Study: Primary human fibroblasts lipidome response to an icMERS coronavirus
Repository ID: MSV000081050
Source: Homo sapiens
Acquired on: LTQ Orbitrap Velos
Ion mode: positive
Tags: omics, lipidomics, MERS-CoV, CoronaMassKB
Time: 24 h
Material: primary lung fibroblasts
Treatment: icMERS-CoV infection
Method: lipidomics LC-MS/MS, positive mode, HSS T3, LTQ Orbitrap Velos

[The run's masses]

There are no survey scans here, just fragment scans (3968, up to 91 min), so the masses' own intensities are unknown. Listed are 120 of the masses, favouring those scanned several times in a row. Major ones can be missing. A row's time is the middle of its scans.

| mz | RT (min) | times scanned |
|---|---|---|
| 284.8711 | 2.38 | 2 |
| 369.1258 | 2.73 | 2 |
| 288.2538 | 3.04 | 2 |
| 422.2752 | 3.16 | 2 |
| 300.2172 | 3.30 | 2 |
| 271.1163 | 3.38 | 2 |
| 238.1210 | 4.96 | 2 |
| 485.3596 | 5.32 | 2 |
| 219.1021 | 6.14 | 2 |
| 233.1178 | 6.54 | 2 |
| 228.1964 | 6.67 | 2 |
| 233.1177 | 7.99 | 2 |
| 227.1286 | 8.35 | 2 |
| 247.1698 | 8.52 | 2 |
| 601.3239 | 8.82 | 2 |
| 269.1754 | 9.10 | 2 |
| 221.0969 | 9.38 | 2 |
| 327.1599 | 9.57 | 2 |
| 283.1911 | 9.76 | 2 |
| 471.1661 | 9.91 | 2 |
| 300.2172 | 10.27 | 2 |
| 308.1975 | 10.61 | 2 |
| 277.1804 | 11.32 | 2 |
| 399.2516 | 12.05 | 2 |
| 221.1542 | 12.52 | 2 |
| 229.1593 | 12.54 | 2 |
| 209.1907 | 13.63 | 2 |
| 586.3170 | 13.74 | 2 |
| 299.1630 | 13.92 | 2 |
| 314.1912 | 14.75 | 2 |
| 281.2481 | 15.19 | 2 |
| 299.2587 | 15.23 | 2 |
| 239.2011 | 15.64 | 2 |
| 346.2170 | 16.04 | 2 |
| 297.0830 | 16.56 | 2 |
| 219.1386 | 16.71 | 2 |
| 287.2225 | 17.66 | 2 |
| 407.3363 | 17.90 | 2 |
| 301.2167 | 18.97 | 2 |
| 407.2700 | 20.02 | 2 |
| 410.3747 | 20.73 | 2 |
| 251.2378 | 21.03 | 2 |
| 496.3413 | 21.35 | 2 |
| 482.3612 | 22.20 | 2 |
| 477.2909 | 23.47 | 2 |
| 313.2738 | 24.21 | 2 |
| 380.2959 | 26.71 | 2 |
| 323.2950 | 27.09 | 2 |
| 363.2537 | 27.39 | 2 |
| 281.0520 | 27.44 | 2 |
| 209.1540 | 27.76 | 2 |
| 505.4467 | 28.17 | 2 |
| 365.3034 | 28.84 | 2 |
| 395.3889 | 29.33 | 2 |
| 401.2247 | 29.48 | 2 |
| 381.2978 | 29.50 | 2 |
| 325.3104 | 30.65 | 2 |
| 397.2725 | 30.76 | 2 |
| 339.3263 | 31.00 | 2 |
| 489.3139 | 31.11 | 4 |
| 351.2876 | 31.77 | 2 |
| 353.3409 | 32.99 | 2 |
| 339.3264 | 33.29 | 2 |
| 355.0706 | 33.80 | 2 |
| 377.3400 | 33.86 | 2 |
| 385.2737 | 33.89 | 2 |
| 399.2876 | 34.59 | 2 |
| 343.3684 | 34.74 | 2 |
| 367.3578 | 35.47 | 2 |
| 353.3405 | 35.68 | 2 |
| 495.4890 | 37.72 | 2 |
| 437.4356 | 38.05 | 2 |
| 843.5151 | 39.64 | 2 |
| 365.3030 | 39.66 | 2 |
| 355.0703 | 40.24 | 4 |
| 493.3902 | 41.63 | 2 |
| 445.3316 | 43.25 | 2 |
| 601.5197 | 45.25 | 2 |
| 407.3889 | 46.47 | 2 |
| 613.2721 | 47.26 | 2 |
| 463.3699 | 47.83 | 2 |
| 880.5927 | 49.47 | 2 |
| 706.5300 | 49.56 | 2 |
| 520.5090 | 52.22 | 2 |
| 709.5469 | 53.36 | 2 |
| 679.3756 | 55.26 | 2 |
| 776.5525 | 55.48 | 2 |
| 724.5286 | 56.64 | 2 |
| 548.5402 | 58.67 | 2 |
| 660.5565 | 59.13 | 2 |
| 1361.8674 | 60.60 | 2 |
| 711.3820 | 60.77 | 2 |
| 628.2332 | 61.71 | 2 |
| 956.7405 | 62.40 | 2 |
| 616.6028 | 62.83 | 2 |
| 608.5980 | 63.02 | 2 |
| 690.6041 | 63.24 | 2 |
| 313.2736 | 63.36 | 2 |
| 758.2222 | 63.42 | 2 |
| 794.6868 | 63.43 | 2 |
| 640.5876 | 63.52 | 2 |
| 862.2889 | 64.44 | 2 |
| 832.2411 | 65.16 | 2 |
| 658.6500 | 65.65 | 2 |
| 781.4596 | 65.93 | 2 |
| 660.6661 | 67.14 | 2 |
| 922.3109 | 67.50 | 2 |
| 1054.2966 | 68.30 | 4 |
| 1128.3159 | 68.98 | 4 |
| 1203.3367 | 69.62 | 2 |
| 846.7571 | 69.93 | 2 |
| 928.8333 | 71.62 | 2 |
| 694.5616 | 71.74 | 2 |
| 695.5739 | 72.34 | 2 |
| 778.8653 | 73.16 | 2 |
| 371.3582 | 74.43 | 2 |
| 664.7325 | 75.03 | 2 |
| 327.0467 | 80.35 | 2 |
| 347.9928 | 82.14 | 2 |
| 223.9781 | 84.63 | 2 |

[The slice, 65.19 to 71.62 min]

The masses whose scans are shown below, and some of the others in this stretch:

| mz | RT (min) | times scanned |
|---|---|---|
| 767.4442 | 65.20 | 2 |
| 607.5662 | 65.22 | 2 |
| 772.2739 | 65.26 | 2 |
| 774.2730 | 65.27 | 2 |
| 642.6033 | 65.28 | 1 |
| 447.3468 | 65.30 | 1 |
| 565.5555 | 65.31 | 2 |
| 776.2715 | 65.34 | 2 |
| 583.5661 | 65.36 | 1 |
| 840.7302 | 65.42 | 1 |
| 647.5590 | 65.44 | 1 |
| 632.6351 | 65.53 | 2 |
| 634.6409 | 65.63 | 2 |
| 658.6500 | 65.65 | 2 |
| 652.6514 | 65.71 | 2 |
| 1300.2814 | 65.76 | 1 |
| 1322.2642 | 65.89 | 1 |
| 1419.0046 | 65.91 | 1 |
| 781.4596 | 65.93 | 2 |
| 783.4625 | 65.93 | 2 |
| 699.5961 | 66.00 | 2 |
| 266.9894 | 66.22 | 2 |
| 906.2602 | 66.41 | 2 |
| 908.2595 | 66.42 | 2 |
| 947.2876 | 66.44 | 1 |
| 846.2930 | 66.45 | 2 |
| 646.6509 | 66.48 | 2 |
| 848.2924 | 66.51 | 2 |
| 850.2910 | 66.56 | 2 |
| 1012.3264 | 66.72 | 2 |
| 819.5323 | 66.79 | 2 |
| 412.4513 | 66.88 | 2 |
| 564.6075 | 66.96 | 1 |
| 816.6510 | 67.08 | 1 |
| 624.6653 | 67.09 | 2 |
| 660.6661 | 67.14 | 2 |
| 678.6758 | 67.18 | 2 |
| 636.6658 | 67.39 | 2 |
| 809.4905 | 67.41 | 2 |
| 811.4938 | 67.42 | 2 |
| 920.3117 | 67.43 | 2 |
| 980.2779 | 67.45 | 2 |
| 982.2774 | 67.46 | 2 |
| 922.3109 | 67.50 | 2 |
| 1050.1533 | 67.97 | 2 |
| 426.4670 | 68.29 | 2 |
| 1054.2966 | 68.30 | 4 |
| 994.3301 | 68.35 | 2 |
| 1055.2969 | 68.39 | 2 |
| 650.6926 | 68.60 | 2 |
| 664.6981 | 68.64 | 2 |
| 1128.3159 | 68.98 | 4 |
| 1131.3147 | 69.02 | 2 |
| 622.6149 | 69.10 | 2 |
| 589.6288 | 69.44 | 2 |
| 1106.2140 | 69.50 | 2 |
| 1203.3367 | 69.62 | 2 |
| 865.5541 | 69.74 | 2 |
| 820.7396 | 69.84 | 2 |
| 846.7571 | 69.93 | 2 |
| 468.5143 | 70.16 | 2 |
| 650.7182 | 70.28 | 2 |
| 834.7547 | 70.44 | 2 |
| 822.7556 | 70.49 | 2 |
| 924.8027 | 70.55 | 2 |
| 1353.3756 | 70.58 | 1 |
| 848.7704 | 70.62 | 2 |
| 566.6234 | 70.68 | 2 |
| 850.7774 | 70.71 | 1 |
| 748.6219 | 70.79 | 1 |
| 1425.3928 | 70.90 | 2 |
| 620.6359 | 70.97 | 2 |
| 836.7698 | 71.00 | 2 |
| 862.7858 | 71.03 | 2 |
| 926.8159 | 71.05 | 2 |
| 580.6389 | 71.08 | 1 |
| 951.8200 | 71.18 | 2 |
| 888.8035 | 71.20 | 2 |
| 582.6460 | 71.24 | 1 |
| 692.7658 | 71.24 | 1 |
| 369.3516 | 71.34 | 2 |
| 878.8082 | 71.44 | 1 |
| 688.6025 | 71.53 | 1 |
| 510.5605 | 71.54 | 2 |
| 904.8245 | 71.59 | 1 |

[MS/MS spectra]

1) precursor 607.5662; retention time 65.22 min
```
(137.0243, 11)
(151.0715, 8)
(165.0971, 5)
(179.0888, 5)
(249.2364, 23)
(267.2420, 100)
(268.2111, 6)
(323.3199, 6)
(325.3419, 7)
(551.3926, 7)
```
The ion is C39H75O4+. A better scan would help confirm this.

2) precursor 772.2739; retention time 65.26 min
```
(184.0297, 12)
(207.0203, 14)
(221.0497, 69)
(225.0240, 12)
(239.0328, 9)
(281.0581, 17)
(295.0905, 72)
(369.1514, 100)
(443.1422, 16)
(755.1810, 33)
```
Reads as siloxane background ion. A better scan would help confirm this. Estimated probability 0.93.

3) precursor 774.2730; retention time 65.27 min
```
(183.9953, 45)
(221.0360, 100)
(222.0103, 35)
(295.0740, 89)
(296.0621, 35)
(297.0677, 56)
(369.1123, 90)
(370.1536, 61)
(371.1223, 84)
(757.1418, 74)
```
Reads as siloxane background ion. A better scan would help confirm this. Estimated probability 0.93.

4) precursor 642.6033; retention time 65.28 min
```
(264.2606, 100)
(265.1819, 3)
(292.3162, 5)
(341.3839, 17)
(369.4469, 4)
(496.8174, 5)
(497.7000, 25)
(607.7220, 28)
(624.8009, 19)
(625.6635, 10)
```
Tentative composition C39H80NO5+. Much of the strong signal is not assigned to this ion.

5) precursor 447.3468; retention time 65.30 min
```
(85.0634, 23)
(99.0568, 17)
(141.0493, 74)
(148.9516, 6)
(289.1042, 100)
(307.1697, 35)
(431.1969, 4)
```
Tentative composition C28H47O4+. A better scan would help confirm this. Much of the strong signal is not assigned to this ion.

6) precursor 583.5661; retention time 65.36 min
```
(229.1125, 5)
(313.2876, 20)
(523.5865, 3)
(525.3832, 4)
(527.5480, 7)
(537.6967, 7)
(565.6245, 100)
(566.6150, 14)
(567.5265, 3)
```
Tentative composition C37H75O4+. A better scan would help confirm this. Much of the strong signal is not assigned to this ion.

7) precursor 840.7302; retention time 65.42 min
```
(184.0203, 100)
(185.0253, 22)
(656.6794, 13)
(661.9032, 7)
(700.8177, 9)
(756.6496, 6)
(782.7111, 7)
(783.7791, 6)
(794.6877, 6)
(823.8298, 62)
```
Tentative composition C50H98NO8+.

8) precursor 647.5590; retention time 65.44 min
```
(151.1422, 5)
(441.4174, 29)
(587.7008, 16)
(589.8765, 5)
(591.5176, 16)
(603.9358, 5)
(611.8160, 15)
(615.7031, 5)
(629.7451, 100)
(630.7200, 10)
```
Reads as inorganic or metal-containing ion. Estimated probability 0.65.

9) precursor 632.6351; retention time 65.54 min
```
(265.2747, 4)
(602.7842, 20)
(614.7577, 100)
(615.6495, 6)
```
The ion is C42H82NO2+. A better scan would help confirm this. Much of the strong signal is not assigned to this ion.

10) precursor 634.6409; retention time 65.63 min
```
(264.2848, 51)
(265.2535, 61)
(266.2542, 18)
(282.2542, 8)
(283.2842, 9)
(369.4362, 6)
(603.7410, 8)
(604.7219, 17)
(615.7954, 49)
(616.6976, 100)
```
Reads as inorganic or metal-containing ion. A better scan would help confirm this. Estimated probability 0.78.

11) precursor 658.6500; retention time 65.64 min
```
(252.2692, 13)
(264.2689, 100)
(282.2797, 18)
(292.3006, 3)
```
Fragments are those of a ceramide. Mass fits Cer 18:1;O2/26:1, C44H85NO3, as [M+H-H2O]+. Double-bond positions are not determined.
Annotated peaks: 252.2692 C17H34N+; 264.2689 C18H34N+; 282.2797 C18H36NO+

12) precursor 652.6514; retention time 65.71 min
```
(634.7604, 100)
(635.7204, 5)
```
Reads as inorganic or metal-containing ion. Estimated probability 0.65.

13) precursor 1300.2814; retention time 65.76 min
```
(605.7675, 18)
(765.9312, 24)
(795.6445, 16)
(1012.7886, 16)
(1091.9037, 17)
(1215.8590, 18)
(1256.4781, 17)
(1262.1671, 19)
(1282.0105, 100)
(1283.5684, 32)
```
Tentative composition C84H167N2O6+. Another ion of the same compound would help confirm this. Much of the strong signal is not assigned to this ion.

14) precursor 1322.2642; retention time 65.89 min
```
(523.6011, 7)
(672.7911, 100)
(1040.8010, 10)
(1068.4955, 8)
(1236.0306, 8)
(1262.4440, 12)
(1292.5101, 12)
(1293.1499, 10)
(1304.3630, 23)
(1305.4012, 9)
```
The ion is C84H166N2NaO6+. Another ion of the same compound would help confirm this. Much of the strong signal is not assigned to this ion.

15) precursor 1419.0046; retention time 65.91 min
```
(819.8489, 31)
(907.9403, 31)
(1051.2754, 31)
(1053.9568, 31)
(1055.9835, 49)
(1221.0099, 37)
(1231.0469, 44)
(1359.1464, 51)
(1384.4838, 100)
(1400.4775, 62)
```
Tentative composition C77H146NO17P2+. A better scan would help confirm this.

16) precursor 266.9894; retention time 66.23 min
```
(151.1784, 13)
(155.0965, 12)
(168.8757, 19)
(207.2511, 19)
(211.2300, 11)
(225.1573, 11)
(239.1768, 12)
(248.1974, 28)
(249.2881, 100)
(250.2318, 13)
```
Reads as inorganic or metal-containing ion. A better scan would help confirm this. Estimated probability 0.78.

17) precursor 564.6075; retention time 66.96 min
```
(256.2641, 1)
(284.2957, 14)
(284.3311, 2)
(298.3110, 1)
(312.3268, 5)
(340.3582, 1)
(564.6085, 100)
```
Ion C38H78NO+, likely [M+H]+ of C38H77NO; structure open. Estimated probability 0.96.
Annotated peaks: 256.2641 C16H34NO+; 284.2957 C18H38NO+; 284.3311 C19H42N+; 298.3110 C19H40NO+; 312.3268 C20H42NO+; 340.3582 C22H46NO+; 564.6085 C38H78NO+ (precursor)
Possible structures for C38H77NO [M+H]+ (probability): N-octadecylicosanamide, CCCCCCCCCCCCCCCCCCCC(=O)NCCCCCCCCCCCCCCCCCC 0.28; CCCCCCCCCCCCCCCCCCCCNC(=O)CCCCCCCCCCCCCCCCC (in silico) 0.08; N-docosylhexadecanamide, CCCCCCCCCCCCCCCCCCCCCCNC(=O)CCCCCCCCCCCCCCC 0.07; none of these 0.57

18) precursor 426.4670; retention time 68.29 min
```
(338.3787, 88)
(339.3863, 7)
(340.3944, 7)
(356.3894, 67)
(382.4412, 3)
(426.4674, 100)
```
The ion is C28H60NO+. Estimated probability 0.98. Class: Organonitrogen compounds.
Annotated peaks: 338.3787 C23H48N+; 340.3944 C23H50N+; 356.3894 C23H50NO+; 426.4674 C28H60NO+ (precursor)

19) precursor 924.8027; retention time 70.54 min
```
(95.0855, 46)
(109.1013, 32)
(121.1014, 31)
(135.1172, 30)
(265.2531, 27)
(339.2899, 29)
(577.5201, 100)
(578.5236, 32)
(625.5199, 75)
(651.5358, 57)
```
[M+NH4]+ of TG 56:6, C59H102O6 (rule-based lipid annotation). Only the total of carbons and double bonds is known.
Annotated peaks: 95.0855 C7H11+; 109.1013 C8H13+; 121.1014 C9H13+; 135.1172 C10H15+; 265.2531 C18H33O+; 339.2899 C21H39O3+; 577.5201 C37H69O4+; 625.5199 C41H69O4+; 651.5358 C43H71O4+

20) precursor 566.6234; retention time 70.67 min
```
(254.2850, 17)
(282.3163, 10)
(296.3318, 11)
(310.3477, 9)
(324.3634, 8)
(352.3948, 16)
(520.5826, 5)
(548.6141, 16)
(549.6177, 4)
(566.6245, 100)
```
Ion C38H80NO+, likely [M+H]+ of C38H79NO; structure open. Estimated probability 0.95.
Annotated peaks: 254.2850 C17H36N+; 282.3163 C19H40N+; 296.3318 C20H42N+; 310.3477 C21H44N+; 324.3634 C22H46N+; 352.3948 C24H50N+; 520.5826 C36H74N+; 548.6141 C38H78N+; 566.6245 C38H80NO+ (precursor)

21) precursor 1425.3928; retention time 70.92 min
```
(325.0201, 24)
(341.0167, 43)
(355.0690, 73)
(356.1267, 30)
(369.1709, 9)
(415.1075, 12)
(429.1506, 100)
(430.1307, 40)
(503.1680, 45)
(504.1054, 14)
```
Reads as siloxane background ion. A better scan would help confirm this. Estimated probability 0.93.

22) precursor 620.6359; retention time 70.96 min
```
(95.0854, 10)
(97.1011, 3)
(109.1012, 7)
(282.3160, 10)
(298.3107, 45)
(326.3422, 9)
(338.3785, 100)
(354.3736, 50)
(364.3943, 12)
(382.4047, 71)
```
The ion is C41H82NO2+. Estimated probability 0.97.
Annotated peaks: 95.0854 C7H11+; 109.1012 C8H13+; 282.3160 C19H40N+; 298.3107 C19H40NO+; 326.3422 C21H44NO+; 338.3785 C23H48N+; 354.3736 C23H48NO+; 364.3943 C25H50N+; 382.4047 C25H52NO+

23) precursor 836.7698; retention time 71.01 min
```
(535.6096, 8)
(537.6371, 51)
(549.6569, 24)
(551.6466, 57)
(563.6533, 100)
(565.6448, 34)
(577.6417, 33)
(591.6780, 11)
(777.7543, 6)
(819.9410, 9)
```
The ion is C52H102NO6+. A better scan would help confirm this.

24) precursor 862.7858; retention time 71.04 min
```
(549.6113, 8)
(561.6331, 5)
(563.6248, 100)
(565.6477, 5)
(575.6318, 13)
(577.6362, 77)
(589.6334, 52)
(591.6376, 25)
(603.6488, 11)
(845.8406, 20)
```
Tentative composition C54H104NO6+. A better scan would help confirm this.

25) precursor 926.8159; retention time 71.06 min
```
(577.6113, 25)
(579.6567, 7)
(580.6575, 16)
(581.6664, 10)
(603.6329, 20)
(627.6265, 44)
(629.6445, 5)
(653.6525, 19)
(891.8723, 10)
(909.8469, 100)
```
Tentative composition C59H108NO6+.

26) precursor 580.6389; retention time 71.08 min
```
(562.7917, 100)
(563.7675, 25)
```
Reads as inorganic or metal-containing ion. A better scan would help confirm this. Estimated probability 0.78.

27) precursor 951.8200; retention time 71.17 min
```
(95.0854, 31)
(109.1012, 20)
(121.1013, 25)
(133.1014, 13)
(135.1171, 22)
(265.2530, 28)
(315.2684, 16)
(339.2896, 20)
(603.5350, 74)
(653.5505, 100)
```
By mass alone: 135.1171 C10H15+, 133.1014 C10H13+, 121.1013 C9H13+, 109.1012 C8H13+, 95.0854 C7H11+. No confident formula. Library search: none.

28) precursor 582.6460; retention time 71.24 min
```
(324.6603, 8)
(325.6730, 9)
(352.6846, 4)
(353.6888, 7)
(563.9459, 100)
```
Reads as inorganic or metal-containing ion. Estimated probability 0.65.

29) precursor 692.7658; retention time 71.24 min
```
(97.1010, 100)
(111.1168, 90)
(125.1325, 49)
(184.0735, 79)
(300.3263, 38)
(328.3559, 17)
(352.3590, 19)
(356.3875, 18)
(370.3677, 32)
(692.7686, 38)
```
By mass alone: 125.1325 C9H17+, 111.1168 C8H15+, 97.1010 C7H13+. No confident formula. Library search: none.

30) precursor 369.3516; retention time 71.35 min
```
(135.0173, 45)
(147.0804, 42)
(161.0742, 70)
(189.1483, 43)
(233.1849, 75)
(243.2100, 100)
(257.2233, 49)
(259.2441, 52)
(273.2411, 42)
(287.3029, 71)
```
Tentative composition C27H45+. Much of the strong signal is not assigned to this ion.

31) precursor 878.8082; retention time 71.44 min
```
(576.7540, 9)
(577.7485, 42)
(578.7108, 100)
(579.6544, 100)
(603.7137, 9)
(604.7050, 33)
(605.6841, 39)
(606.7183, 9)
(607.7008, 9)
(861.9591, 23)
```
Tentative composition C55H106NO6+. The selected precursor is its M+2 isotope peak.

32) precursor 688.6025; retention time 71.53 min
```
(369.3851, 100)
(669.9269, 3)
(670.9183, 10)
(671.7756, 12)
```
Tentative composition C47H78NO2+. A better scan would help confirm this. Much of the strong signal is not assigned to this ion.

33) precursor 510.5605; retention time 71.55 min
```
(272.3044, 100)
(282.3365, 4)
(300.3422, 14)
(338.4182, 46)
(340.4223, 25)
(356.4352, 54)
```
The ion is C34H72NO+. A better scan would help confirm this. Much of the strong signal is not assigned to this ion.

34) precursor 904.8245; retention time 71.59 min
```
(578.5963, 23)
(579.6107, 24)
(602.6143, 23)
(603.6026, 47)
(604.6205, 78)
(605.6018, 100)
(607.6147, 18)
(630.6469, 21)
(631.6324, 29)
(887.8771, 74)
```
Tentative composition C57H108NO6+. The selected precursor is its M+2 isotope peak.

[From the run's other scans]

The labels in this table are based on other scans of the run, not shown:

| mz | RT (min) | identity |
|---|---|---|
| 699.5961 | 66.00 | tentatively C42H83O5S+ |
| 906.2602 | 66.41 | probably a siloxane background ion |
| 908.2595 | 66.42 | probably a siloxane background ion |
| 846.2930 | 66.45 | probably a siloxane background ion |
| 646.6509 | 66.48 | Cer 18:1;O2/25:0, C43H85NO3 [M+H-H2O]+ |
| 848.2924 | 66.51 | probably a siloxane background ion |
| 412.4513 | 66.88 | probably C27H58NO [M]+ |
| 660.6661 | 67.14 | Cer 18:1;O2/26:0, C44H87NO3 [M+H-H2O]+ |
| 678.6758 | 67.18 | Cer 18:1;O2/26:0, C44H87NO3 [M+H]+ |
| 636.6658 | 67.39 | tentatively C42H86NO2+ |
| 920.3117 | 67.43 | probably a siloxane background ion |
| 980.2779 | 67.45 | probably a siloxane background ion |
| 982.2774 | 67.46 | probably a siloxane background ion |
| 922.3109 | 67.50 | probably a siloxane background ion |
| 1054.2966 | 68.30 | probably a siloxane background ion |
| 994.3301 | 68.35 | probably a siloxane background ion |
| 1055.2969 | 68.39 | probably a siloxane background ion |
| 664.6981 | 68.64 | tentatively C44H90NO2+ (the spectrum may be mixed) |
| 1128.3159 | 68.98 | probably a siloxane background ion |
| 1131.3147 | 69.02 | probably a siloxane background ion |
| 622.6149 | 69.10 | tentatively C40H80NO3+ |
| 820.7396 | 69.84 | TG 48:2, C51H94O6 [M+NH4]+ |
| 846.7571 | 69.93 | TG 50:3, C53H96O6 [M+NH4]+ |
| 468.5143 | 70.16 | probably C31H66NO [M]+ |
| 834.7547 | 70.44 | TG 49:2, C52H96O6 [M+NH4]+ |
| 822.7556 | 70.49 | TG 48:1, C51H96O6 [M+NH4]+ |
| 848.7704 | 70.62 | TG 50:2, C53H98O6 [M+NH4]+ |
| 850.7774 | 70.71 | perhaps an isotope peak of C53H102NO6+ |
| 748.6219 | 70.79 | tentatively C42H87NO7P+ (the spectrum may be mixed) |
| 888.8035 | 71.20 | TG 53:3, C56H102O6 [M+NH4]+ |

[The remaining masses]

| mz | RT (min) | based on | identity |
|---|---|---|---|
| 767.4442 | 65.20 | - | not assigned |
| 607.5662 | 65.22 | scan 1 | probably C39H75O4+ |
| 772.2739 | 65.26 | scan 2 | probably a siloxane background ion |
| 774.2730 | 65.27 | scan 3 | probably a siloxane background ion |
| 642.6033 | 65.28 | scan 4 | tentatively C39H80NO5+ (the spectrum may be mixed) |
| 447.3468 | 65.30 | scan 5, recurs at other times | tentatively C28H47O4+ (the spectrum may be mixed) (perhaps background, or a peak's tail) |
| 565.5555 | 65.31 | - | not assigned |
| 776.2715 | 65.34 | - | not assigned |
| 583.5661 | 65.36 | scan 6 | tentatively C37H75O4+ (the spectrum may be mixed) |
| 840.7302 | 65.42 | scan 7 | tentatively C50H98NO8+ |
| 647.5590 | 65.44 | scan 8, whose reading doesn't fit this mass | not assigned |
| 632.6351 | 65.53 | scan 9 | probably C42H82NO2+ (the spectrum may be mixed) |
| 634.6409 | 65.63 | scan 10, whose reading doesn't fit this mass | not assigned |
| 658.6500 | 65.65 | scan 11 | Cer 18:1;O2/26:1, C44H85NO3 [M+H-H2O]+ |
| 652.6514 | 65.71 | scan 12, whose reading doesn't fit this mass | not assigned |
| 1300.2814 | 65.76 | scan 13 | tentatively C84H167N2O6+ (the spectrum may be mixed) |
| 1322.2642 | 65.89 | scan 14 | probably C84H166N2NaO6+ (the spectrum may be mixed) |
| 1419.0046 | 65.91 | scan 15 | tentatively C77H146NO17P2+ |
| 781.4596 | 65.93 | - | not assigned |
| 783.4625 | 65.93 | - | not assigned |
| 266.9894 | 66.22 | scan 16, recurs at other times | probably an inorganic or metal-containing ion (perhaps background, or a peak's tail) |
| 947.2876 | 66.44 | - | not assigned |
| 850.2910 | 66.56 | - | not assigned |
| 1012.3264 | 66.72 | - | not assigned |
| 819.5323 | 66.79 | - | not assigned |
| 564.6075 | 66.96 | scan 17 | probably C38H77NO [M+H]+ |
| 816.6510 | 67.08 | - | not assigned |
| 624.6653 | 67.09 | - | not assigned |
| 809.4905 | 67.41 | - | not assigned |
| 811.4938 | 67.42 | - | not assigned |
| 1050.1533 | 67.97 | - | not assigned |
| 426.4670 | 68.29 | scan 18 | C28H60NO+ |
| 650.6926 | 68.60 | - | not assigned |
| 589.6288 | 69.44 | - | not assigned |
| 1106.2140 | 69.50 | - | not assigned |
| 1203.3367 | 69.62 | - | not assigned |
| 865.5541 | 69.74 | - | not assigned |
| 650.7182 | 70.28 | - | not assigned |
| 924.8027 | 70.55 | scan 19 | TG 56:6, C59H102O6 [M+NH4]+ |
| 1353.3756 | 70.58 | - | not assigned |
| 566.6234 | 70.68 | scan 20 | probably C38H79NO [M+H]+ |
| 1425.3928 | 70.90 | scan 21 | probably a siloxane background ion |
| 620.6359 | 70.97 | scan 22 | C41H82NO2+ |
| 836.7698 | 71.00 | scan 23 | probably C52H102NO6+ |
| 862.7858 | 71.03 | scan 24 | tentatively C54H104NO6+ |
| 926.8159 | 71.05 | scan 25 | tentatively C59H108NO6+ |
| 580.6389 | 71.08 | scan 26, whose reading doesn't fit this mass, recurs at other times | not assigned (perhaps background, or a peak's tail) |
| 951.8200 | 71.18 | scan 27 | not assigned |
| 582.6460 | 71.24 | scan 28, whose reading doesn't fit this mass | not assigned |
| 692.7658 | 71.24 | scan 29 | not assigned |
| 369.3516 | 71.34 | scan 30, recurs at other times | tentatively C27H45+ (the spectrum may be mixed) (perhaps background, or a peak's tail) |
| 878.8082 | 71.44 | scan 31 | perhaps an isotope peak of C55H106NO6+ |
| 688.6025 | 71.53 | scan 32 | tentatively C47H78NO2+ (the spectrum may be mixed) |
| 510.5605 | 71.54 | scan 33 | probably C34H72NO+ (the spectrum may be mixed) |
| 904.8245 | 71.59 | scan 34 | perhaps an isotope peak of C57H108NO6+ |